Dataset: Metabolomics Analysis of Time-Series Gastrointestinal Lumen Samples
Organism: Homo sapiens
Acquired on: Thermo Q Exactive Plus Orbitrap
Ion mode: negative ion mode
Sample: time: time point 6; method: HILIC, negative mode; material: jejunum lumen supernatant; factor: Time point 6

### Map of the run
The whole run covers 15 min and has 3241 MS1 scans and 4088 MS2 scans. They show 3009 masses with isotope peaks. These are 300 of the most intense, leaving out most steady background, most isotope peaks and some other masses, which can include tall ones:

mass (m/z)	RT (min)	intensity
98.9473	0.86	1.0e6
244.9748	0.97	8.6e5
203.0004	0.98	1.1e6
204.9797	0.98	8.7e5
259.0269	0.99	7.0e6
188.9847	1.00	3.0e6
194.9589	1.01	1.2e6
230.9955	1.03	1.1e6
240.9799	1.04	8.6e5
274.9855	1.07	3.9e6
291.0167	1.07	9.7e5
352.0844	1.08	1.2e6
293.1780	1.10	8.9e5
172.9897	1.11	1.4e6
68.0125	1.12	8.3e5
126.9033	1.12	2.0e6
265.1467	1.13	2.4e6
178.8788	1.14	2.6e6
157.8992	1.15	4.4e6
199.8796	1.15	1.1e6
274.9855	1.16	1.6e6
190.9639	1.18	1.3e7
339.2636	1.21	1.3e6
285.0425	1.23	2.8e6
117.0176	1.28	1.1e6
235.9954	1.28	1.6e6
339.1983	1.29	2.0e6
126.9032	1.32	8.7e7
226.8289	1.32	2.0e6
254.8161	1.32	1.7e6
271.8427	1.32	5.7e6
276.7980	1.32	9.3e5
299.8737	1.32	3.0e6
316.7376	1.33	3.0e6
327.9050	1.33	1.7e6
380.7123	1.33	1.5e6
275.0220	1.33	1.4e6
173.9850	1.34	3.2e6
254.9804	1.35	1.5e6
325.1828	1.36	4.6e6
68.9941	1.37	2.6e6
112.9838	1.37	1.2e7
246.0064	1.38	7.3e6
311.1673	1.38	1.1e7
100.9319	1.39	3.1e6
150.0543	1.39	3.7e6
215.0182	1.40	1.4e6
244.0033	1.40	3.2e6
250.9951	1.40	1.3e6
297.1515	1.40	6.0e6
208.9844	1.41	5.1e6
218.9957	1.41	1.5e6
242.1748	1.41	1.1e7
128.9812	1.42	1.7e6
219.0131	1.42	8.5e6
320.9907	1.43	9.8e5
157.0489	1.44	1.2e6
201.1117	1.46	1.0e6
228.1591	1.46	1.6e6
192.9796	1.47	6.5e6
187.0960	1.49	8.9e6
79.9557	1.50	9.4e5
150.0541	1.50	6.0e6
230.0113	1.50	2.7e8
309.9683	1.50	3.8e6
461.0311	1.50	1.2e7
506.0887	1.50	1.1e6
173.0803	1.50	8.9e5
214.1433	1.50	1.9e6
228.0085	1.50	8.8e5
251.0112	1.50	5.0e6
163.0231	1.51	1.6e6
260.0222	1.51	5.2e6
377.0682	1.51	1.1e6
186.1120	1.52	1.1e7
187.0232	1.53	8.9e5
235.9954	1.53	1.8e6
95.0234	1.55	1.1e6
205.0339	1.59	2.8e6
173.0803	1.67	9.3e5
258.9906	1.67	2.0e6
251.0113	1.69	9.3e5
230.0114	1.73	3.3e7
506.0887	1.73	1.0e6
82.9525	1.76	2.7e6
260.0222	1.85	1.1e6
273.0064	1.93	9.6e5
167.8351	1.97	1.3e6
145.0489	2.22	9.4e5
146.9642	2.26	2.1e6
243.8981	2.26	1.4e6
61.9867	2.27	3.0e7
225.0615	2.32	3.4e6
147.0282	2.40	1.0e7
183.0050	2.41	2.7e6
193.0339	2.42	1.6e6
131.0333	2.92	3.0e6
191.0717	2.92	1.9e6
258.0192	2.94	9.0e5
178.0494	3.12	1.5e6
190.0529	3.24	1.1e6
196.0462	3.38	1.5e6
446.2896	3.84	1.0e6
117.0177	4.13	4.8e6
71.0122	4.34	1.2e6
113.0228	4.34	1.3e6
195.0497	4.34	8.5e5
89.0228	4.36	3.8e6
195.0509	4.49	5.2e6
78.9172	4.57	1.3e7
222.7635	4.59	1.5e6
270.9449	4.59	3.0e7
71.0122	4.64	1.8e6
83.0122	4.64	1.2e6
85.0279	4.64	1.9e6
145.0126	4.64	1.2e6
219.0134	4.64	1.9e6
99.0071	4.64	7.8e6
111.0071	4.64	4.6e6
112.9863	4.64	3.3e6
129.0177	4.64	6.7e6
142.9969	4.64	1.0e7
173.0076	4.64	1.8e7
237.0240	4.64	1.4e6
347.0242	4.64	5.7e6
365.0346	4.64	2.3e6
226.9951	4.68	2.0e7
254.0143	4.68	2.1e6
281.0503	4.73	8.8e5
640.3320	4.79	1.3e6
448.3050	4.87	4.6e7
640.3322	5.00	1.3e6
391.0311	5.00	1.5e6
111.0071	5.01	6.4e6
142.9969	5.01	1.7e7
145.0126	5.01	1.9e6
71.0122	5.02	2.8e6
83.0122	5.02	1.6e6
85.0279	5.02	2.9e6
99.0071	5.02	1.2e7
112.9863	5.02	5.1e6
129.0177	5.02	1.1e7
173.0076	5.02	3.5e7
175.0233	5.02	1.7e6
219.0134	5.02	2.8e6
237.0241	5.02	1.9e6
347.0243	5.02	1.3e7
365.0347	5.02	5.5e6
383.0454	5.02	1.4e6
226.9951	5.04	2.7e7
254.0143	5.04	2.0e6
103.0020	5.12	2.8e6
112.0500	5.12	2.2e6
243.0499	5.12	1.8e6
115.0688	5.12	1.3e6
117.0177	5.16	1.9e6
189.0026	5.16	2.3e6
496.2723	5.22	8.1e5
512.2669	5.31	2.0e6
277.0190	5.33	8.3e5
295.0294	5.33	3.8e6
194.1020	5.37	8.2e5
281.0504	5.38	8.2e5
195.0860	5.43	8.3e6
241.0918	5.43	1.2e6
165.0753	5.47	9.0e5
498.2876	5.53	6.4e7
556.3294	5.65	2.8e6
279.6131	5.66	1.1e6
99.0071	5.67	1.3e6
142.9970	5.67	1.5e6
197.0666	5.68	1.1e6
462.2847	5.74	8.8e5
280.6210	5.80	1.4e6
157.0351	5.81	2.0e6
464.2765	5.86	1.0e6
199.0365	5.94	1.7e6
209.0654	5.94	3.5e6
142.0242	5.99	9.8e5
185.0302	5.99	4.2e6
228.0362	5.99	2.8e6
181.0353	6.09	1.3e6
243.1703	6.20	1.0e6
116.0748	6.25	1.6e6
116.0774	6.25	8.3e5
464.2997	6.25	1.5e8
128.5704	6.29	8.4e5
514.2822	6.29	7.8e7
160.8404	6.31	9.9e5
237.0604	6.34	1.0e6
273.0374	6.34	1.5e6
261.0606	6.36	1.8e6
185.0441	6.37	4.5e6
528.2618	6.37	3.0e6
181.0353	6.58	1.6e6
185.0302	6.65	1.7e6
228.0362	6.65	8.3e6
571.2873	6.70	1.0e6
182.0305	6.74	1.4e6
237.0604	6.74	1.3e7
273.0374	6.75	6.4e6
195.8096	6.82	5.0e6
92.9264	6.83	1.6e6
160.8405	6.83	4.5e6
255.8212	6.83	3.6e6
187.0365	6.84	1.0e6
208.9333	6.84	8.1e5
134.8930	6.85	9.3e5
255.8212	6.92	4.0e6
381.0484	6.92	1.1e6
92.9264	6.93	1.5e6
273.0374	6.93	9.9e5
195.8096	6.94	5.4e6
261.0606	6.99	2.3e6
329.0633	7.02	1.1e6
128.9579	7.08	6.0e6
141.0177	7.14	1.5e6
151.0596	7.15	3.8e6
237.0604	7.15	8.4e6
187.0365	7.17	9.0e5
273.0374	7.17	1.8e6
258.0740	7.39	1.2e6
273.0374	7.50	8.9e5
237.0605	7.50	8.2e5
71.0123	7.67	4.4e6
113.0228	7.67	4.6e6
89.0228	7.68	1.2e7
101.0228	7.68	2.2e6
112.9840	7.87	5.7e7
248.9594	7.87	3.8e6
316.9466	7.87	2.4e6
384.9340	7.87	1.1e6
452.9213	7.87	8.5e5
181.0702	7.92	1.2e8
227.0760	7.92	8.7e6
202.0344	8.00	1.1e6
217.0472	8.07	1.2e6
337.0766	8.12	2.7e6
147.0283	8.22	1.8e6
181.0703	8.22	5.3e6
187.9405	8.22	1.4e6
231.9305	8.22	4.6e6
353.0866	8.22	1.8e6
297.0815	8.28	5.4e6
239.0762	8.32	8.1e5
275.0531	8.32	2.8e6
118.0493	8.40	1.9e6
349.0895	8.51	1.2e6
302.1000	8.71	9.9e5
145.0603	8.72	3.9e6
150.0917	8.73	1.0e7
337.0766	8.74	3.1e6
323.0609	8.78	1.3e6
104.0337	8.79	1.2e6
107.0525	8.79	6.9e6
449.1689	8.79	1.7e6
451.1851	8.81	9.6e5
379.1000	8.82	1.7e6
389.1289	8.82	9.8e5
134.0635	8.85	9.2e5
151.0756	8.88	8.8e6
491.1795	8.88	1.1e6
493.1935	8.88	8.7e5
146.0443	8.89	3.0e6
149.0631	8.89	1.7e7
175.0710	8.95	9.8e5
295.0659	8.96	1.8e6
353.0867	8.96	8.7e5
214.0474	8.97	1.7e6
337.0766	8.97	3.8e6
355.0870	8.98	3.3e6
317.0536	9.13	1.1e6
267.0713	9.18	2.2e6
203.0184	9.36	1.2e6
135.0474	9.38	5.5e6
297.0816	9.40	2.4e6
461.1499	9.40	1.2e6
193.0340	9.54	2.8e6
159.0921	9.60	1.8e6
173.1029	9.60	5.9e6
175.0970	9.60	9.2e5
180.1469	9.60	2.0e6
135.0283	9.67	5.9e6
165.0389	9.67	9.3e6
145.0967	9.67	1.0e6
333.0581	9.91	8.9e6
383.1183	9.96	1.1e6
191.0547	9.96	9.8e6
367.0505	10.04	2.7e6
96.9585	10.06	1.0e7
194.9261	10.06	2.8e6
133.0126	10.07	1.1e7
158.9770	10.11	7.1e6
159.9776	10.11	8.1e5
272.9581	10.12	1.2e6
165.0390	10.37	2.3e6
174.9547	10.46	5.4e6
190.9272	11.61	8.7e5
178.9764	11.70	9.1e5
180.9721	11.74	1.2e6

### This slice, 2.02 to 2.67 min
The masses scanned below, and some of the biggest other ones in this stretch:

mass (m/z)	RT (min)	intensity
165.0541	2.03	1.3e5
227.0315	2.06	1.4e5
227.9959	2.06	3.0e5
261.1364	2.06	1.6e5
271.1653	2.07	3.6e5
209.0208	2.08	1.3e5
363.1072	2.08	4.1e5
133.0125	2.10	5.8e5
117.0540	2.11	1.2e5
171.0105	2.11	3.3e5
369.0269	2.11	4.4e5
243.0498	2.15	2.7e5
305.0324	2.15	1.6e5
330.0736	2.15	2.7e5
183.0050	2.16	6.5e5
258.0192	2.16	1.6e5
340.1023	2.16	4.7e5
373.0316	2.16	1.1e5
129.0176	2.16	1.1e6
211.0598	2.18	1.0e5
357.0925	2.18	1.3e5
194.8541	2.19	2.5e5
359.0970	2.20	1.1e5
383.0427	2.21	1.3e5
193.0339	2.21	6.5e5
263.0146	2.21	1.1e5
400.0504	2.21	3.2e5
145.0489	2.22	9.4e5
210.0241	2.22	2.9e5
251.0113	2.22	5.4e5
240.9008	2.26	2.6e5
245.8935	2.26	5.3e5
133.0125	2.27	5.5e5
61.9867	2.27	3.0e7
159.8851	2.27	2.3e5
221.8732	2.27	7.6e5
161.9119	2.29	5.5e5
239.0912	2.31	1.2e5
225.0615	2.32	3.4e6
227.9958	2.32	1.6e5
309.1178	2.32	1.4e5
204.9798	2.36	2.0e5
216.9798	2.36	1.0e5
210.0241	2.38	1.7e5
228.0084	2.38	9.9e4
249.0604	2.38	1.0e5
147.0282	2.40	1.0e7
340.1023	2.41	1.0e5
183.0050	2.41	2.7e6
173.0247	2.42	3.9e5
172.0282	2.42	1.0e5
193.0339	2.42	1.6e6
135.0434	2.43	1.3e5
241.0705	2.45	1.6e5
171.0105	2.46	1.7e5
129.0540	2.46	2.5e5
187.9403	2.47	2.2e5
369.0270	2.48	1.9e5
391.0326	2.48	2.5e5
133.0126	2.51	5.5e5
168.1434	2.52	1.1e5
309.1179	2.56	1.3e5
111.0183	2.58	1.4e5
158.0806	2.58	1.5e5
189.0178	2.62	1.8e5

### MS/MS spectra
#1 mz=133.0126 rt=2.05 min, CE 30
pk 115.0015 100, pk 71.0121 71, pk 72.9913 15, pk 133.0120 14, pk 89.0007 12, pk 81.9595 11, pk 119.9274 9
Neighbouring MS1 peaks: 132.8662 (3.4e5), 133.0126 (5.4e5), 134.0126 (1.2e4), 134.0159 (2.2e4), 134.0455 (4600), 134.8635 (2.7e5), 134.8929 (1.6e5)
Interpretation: The ion is C4H5O5-.
Assigned peaks: 133.0120 = C4H5O5- (precursor) | 115.0015 = C4H3O4- loss of H2O | 72.9913 = C2HO3- loss of C2H4O2 | 71.0121 = C3H3O2- loss of CH2O3

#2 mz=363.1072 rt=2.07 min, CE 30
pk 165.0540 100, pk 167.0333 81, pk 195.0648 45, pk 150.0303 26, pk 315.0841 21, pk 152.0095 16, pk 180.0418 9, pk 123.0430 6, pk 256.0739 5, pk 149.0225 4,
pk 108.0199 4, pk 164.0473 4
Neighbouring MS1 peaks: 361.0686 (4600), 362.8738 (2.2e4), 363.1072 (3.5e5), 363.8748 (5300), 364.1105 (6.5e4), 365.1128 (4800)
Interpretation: The ion is C18H19O8-.
Assigned peaks: 315.0841 = C17H15O6- loss of CH4O2 | 195.0648 = C10H11O4- | 167.0333 = C8H7O4- | 165.0540 = C9H9O3- | 149.0225 = C8H5O3- | 123.0430 = C7H7O2-

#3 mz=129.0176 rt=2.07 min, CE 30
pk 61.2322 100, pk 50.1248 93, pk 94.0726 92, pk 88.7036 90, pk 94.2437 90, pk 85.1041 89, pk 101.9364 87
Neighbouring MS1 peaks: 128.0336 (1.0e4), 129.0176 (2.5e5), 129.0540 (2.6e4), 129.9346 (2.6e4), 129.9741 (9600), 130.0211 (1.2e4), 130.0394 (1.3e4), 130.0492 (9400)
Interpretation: Best ion formula, uncertain: C5H5O4-. Some main peaks are unassigned, so the spectrum may be mixed.

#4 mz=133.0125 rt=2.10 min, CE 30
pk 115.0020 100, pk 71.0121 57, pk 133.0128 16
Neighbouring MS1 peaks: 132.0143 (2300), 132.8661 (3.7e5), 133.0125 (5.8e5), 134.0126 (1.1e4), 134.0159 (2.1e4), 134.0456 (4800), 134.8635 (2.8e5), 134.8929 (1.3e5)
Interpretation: The ion is C4H5O5-.
Assigned peaks: 133.0128 = C4H5O5- (precursor) | 115.0020 = C4H3O4- loss of H2O | 71.0121 = C3H3O2- loss of CH2O3

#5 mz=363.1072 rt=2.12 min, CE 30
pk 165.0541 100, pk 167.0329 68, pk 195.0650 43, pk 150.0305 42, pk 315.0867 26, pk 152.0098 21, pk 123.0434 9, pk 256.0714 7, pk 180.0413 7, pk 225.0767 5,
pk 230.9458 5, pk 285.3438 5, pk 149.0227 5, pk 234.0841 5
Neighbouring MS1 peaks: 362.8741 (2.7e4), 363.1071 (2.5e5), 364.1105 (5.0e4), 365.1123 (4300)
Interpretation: The ion is C18H19O8-.
Assigned peaks: 315.0867 = C17H15O6- loss of CH4O2 | 225.0767 = C11H13O5- | 195.0650 = C10H11O4- | 167.0329 = C8H7O4- | 165.0541 = C9H9O3- | 149.0227 = C8H5O3- | 123.0434 = C7H7O2-

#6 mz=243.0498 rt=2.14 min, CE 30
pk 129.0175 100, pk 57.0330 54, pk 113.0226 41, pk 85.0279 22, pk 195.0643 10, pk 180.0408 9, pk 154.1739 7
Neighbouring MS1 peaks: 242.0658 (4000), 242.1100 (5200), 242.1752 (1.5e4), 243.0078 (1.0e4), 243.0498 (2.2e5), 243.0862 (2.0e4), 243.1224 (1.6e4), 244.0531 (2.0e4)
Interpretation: Best ion formula, uncertain: C10H11O7-.
Assigned peaks: 129.0175 = C5H5O4- | 113.0226 = C5H5O3- | 85.0279 = C4H5O2- | 57.0330 = C3H5O-

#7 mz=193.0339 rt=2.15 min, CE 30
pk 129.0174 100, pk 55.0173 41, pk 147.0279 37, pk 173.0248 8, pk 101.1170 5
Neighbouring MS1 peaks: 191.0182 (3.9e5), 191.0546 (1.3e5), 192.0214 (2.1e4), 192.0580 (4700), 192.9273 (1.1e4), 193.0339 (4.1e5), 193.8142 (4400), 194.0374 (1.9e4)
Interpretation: The ion is C6H9O7-.
Assigned peaks: 147.0279 = C5H7O5- loss of CH2O2 | 129.0174 = C5H5O4- loss of CH2O2 + H2O | 55.0173 = C3H3O-

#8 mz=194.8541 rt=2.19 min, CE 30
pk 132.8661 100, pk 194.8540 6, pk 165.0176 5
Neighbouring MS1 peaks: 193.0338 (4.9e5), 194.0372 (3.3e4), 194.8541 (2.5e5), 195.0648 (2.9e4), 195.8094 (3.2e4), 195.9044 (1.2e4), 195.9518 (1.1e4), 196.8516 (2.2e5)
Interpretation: Likely inorganic or metal-containing ion.

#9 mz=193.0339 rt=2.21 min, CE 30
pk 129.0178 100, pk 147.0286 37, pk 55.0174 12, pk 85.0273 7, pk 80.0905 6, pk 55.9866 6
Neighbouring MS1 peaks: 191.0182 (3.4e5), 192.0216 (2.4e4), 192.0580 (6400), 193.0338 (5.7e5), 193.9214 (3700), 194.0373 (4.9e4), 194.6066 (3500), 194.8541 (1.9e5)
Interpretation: The ion is C6H9O7-.
Assigned peaks: 147.0286 = C5H7O5- loss of CH2O2 | 129.0178 = C5H5O4- loss of CH2O2 + H2O | 85.0273 = C4H5O2- | 55.0174 = C3H3O-

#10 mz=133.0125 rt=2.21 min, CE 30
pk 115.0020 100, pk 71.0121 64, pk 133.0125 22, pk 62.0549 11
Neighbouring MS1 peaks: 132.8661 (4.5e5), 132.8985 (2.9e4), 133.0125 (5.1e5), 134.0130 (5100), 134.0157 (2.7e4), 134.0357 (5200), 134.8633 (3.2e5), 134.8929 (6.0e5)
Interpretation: The ion is C4H5O5-.
Assigned peaks: 133.0125 = C4H5O5- (precursor) | 115.0020 = C4H3O4- loss of H2O | 71.0121 = C3H3O2- loss of CH2O3

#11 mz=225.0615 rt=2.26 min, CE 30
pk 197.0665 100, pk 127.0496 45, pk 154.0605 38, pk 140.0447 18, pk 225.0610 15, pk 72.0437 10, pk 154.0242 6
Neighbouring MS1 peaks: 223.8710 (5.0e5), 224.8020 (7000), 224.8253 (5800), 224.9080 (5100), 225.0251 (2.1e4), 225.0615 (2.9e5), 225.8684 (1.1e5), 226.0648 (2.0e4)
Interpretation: The ion is C8H9N4O4-.
Assigned peaks: 225.0610 = C8H9N4O4- (precursor) | 197.0665 = C7H9N4O3- loss of CO | 154.0605 = C6H8N3O2- loss of C2HNO2 | 154.0242 = C5H4N3O3- loss of C3H5NO | 140.0447 = C5H6N3O2- loss of C3H3NO2 | 127.0496 = C5H7N2O2- loss of C3H2N2O2 | 72.0437 = C3H6NO-

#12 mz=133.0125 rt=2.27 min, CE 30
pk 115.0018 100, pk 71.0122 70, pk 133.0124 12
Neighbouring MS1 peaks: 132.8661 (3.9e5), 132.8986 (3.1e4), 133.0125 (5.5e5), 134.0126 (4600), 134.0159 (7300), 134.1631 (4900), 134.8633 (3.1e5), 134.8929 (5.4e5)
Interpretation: The ion is C4H5O5-.
Assigned peaks: 133.0124 = C4H5O5- (precursor) | 115.0018 = C4H3O4- loss of H2O | 71.0122 = C3H3O2- loss of CH2O3

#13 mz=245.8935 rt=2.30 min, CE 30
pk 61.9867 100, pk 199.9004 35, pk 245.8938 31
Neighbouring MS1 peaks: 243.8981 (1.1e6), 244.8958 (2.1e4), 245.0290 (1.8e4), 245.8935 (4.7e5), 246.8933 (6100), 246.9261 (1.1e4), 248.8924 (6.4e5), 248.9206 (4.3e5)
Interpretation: Best ion formula, uncertain: C7H2BrClNO2-. Some main peaks are unassigned, so the spectrum may be mixed.

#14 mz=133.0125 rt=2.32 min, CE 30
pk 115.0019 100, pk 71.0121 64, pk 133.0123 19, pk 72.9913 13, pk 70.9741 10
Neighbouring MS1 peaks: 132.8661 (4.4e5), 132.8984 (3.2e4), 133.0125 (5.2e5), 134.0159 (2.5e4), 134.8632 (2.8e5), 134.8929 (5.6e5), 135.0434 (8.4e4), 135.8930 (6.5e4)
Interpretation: The ion is C4H5O5-.
Assigned peaks: 133.0123 = C4H5O5- (precursor) | 115.0019 = C4H3O4- loss of H2O | 72.9913 = C2HO3- loss of C2H4O2 | 71.0121 = C3H3O2- loss of CH2O3

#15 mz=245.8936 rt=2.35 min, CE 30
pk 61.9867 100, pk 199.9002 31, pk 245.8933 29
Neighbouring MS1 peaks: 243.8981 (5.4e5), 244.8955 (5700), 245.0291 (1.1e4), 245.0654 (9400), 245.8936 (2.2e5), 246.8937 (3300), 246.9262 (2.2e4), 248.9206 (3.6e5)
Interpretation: Best ion formula, uncertain: C7H2BrClNO2-. This scan alone may not settle the call. Some main peaks are unassigned, so the spectrum may be mixed.

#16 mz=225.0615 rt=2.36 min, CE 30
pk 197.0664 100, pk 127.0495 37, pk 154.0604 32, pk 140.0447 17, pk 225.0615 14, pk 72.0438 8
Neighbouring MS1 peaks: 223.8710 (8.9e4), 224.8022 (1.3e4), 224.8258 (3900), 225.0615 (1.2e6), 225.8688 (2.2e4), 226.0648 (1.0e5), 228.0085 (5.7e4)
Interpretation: The ion is C8H9N4O4-.
Assigned peaks: 225.0615 = C8H9N4O4- (precursor) | 197.0664 = C7H9N4O3- loss of CO | 154.0604 = C6H8N3O2- loss of C2HNO2 | 140.0447 = C5H6N3O2- loss of C3H3NO2 | 127.0495 = C5H7N2O2- loss of C3H2N2O2 | 72.0438 = C3H6NO-

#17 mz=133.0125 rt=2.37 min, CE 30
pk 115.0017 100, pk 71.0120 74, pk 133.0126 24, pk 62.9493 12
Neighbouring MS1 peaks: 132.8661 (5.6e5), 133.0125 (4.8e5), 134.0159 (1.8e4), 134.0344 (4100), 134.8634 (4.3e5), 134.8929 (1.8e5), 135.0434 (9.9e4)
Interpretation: The ion is C4H5O5-.
Assigned peaks: 133.0126 = C4H5O5- (precursor) | 115.0017 = C4H3O4- loss of H2O | 71.0120 = C3H3O2- loss of CH2O3

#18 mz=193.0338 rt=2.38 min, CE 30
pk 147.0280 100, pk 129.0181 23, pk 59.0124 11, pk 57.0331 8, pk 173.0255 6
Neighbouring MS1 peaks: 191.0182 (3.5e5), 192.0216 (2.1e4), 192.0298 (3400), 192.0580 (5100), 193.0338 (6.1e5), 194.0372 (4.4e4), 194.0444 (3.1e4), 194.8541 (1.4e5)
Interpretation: The ion is C6H9O7-.
Assigned peaks: 147.0280 = C5H7O5- loss of CH2O2 | 129.0181 = C5H5O4- loss of CH2O2 + H2O | 59.0124 = C2H3O2- | 57.0331 = C3H5O-

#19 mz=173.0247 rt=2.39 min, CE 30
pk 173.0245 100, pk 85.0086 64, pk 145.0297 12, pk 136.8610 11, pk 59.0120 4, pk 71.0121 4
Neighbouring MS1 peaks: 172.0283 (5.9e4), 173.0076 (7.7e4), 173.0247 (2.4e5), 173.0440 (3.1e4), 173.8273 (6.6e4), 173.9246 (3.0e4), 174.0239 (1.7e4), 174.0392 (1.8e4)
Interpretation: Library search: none. No confident formula. Losses from the precursor: CO to 145.0297. Small ions: 71.0121 C3H3O2-, 59.0120 C2H3O2-.

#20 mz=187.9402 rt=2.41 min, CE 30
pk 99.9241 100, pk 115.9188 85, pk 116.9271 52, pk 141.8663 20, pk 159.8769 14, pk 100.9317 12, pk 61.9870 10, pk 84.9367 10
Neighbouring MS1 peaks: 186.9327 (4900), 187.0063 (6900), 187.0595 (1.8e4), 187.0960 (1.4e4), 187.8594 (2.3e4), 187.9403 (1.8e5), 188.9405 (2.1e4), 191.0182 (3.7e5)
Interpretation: Likely inorganic or metal-containing ion.

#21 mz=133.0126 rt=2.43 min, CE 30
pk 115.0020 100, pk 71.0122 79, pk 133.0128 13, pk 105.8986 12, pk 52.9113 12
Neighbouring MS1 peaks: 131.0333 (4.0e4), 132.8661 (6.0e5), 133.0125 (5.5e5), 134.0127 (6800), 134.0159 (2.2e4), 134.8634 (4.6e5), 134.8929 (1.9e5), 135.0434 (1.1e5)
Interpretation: The ion is C4H5O5-.
Assigned peaks: 133.0128 = C4H5O5- (precursor) | 115.0020 = C4H3O4- loss of H2O | 71.0122 = C3H3O2- loss of CH2O3

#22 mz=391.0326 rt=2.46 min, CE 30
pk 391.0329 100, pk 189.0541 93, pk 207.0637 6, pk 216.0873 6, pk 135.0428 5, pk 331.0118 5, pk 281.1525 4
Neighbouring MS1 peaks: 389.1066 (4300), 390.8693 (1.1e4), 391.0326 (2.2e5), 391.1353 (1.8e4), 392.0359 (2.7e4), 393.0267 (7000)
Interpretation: Likely formula C14H16O11S ([M-H]-, ion C14H15O11S-).
Assigned peaks: 391.0329 = C14H15O11S- (precursor) | 331.0118 = C12H11O9S- loss of C2H4O2 | 207.0637 = C11H11O4- | 189.0541 = C11H9O3- | 135.0428 = C8H7O2-

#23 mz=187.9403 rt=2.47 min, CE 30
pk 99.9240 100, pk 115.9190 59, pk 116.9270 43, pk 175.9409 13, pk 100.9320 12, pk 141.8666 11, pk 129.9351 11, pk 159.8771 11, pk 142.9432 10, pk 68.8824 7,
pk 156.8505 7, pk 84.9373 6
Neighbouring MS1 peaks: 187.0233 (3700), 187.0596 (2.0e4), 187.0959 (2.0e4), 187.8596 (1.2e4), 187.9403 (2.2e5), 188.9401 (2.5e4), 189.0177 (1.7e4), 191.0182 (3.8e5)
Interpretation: Likely inorganic or metal-containing ion.

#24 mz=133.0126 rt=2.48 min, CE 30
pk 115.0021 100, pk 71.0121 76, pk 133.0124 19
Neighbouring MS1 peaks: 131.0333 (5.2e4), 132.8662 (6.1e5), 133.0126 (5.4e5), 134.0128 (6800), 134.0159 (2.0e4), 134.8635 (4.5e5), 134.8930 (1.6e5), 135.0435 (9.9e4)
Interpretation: The ion is C4H5O5-.
Assigned peaks: 133.0124 = C4H5O5- (precursor) | 115.0021 = C4H3O4- loss of H2O | 71.0121 = C3H3O2- loss of CH2O3

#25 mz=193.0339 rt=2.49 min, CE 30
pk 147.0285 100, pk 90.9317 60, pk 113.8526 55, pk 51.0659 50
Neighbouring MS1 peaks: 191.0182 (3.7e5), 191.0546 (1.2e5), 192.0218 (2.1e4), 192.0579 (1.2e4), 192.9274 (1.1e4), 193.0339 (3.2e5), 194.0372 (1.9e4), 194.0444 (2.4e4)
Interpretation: The ion is C6H9O7-. Some main peaks are unassigned, so the spectrum may be mixed.

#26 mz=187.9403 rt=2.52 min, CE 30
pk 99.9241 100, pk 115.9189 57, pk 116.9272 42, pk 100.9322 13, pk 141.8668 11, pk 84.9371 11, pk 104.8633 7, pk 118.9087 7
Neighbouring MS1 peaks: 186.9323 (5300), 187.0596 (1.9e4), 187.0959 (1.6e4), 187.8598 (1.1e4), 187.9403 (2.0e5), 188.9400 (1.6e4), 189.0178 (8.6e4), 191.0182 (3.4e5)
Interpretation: Likely inorganic or metal-containing ion.

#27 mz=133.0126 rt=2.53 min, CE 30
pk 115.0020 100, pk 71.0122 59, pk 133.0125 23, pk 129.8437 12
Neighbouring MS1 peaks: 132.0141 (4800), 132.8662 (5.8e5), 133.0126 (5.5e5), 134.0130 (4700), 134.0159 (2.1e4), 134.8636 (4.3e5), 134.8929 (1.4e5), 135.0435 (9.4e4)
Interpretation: The ion is C4H5O5-.
Assigned peaks: 133.0125 = C4H5O5- (precursor) | 115.0020 = C4H3O4- loss of H2O | 71.0122 = C3H3O2- loss of CH2O3

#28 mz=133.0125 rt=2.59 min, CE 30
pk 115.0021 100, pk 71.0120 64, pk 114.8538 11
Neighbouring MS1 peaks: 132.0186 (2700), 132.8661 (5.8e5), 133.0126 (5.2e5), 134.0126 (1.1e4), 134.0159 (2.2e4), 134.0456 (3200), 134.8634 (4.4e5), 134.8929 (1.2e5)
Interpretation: The ion is C4H5O5-.
Assigned peaks: 115.0021 = C4H3O4- loss of H2O | 71.0120 = C3H3O2- loss of CH2O3

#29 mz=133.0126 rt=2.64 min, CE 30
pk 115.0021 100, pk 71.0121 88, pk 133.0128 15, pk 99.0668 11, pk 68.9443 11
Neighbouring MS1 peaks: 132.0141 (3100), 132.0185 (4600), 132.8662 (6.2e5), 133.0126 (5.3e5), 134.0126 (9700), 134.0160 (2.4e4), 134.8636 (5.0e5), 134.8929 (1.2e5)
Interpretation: The ion is C4H5O5-.
Assigned peaks: 133.0128 = C4H5O5- (precursor) | 115.0021 = C4H3O4- loss of H2O | 71.0121 = C3H3O2- loss of CH2O3

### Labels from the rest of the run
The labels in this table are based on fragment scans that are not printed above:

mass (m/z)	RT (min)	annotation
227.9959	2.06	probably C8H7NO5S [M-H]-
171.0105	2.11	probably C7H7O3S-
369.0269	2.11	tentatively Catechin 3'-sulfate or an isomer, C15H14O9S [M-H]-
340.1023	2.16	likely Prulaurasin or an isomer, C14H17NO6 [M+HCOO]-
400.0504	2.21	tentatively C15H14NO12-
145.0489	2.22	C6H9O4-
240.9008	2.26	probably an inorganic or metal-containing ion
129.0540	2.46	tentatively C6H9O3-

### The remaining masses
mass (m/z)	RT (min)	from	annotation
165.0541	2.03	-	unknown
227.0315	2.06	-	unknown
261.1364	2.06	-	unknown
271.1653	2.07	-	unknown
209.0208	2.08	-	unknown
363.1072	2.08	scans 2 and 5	C18H19O8-
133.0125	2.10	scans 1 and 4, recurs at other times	C4H5O5- (perhaps background, or a peak's tail)
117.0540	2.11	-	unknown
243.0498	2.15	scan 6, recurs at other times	tentatively C10H11O7- (perhaps background, or a peak's tail)
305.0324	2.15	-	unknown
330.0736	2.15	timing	probably [M+Cl]- of the molecule that gives 340.1023 (likely Prulaurasin or an isomer)
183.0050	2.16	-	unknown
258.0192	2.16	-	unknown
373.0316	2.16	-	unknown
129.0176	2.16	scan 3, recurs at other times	tentatively C5H5O4- (the spectrum may be mixed) (perhaps background, or a peak's tail)
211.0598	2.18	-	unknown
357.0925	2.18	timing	probably [M+NO3]- of the molecule that gives 340.1023 (likely Prulaurasin or an isomer)
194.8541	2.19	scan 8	probably an inorganic or metal-containing ion
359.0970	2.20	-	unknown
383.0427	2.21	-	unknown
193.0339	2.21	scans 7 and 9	C6H9O7-
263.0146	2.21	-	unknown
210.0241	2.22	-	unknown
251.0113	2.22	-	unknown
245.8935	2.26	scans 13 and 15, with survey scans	probably an isotope peak of 243.8981, and not the ion that its scan alone suggests
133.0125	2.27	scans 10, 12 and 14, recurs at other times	C4H5O5- (perhaps background, or a peak's tail)
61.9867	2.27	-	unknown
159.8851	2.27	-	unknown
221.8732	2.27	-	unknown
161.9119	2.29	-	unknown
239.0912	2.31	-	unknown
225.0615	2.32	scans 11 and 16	C8H9N4O4-
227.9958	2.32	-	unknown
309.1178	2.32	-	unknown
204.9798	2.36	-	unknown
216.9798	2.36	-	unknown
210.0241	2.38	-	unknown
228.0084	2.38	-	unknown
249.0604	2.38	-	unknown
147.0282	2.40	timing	probably [M-H]- of the molecule that gives 193.0339 (C5H8O5)
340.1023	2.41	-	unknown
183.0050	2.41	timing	probably [M+Cl]- of the molecule that gives 193.0339 (C5H8O5)
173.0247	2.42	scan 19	unknown
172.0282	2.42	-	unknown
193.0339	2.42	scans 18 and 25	C6H9O7-, which with 147.0282 and 183.0050 fits [M+HCOO]- of C5H8O5
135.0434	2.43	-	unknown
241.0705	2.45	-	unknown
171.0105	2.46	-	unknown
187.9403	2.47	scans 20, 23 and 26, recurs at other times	probably an inorganic or metal-containing ion (perhaps background, or a peak's tail)
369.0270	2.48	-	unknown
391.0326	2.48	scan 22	probably C14H16O11S [M-H]-
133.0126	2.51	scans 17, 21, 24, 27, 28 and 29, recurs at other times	C4H5O5- (perhaps background, or a peak's tail)
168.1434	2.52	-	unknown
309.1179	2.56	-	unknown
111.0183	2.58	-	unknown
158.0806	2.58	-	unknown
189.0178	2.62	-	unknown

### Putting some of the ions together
- At 2.16 min, 3 masses probably come from one molecule, likely Prulaurasin or an isomer (C14H17NO6): 340.1023 [M+HCOO]-, 330.0736 [M+Cl]- and 357.0925 [M+NO3]-.
- At 2.42 min, 3 masses probably come from one molecule, C5H8O5: 193.0339 [M+HCOO]-, 147.0282 [M-H]- and 183.0050 [M+Cl]-.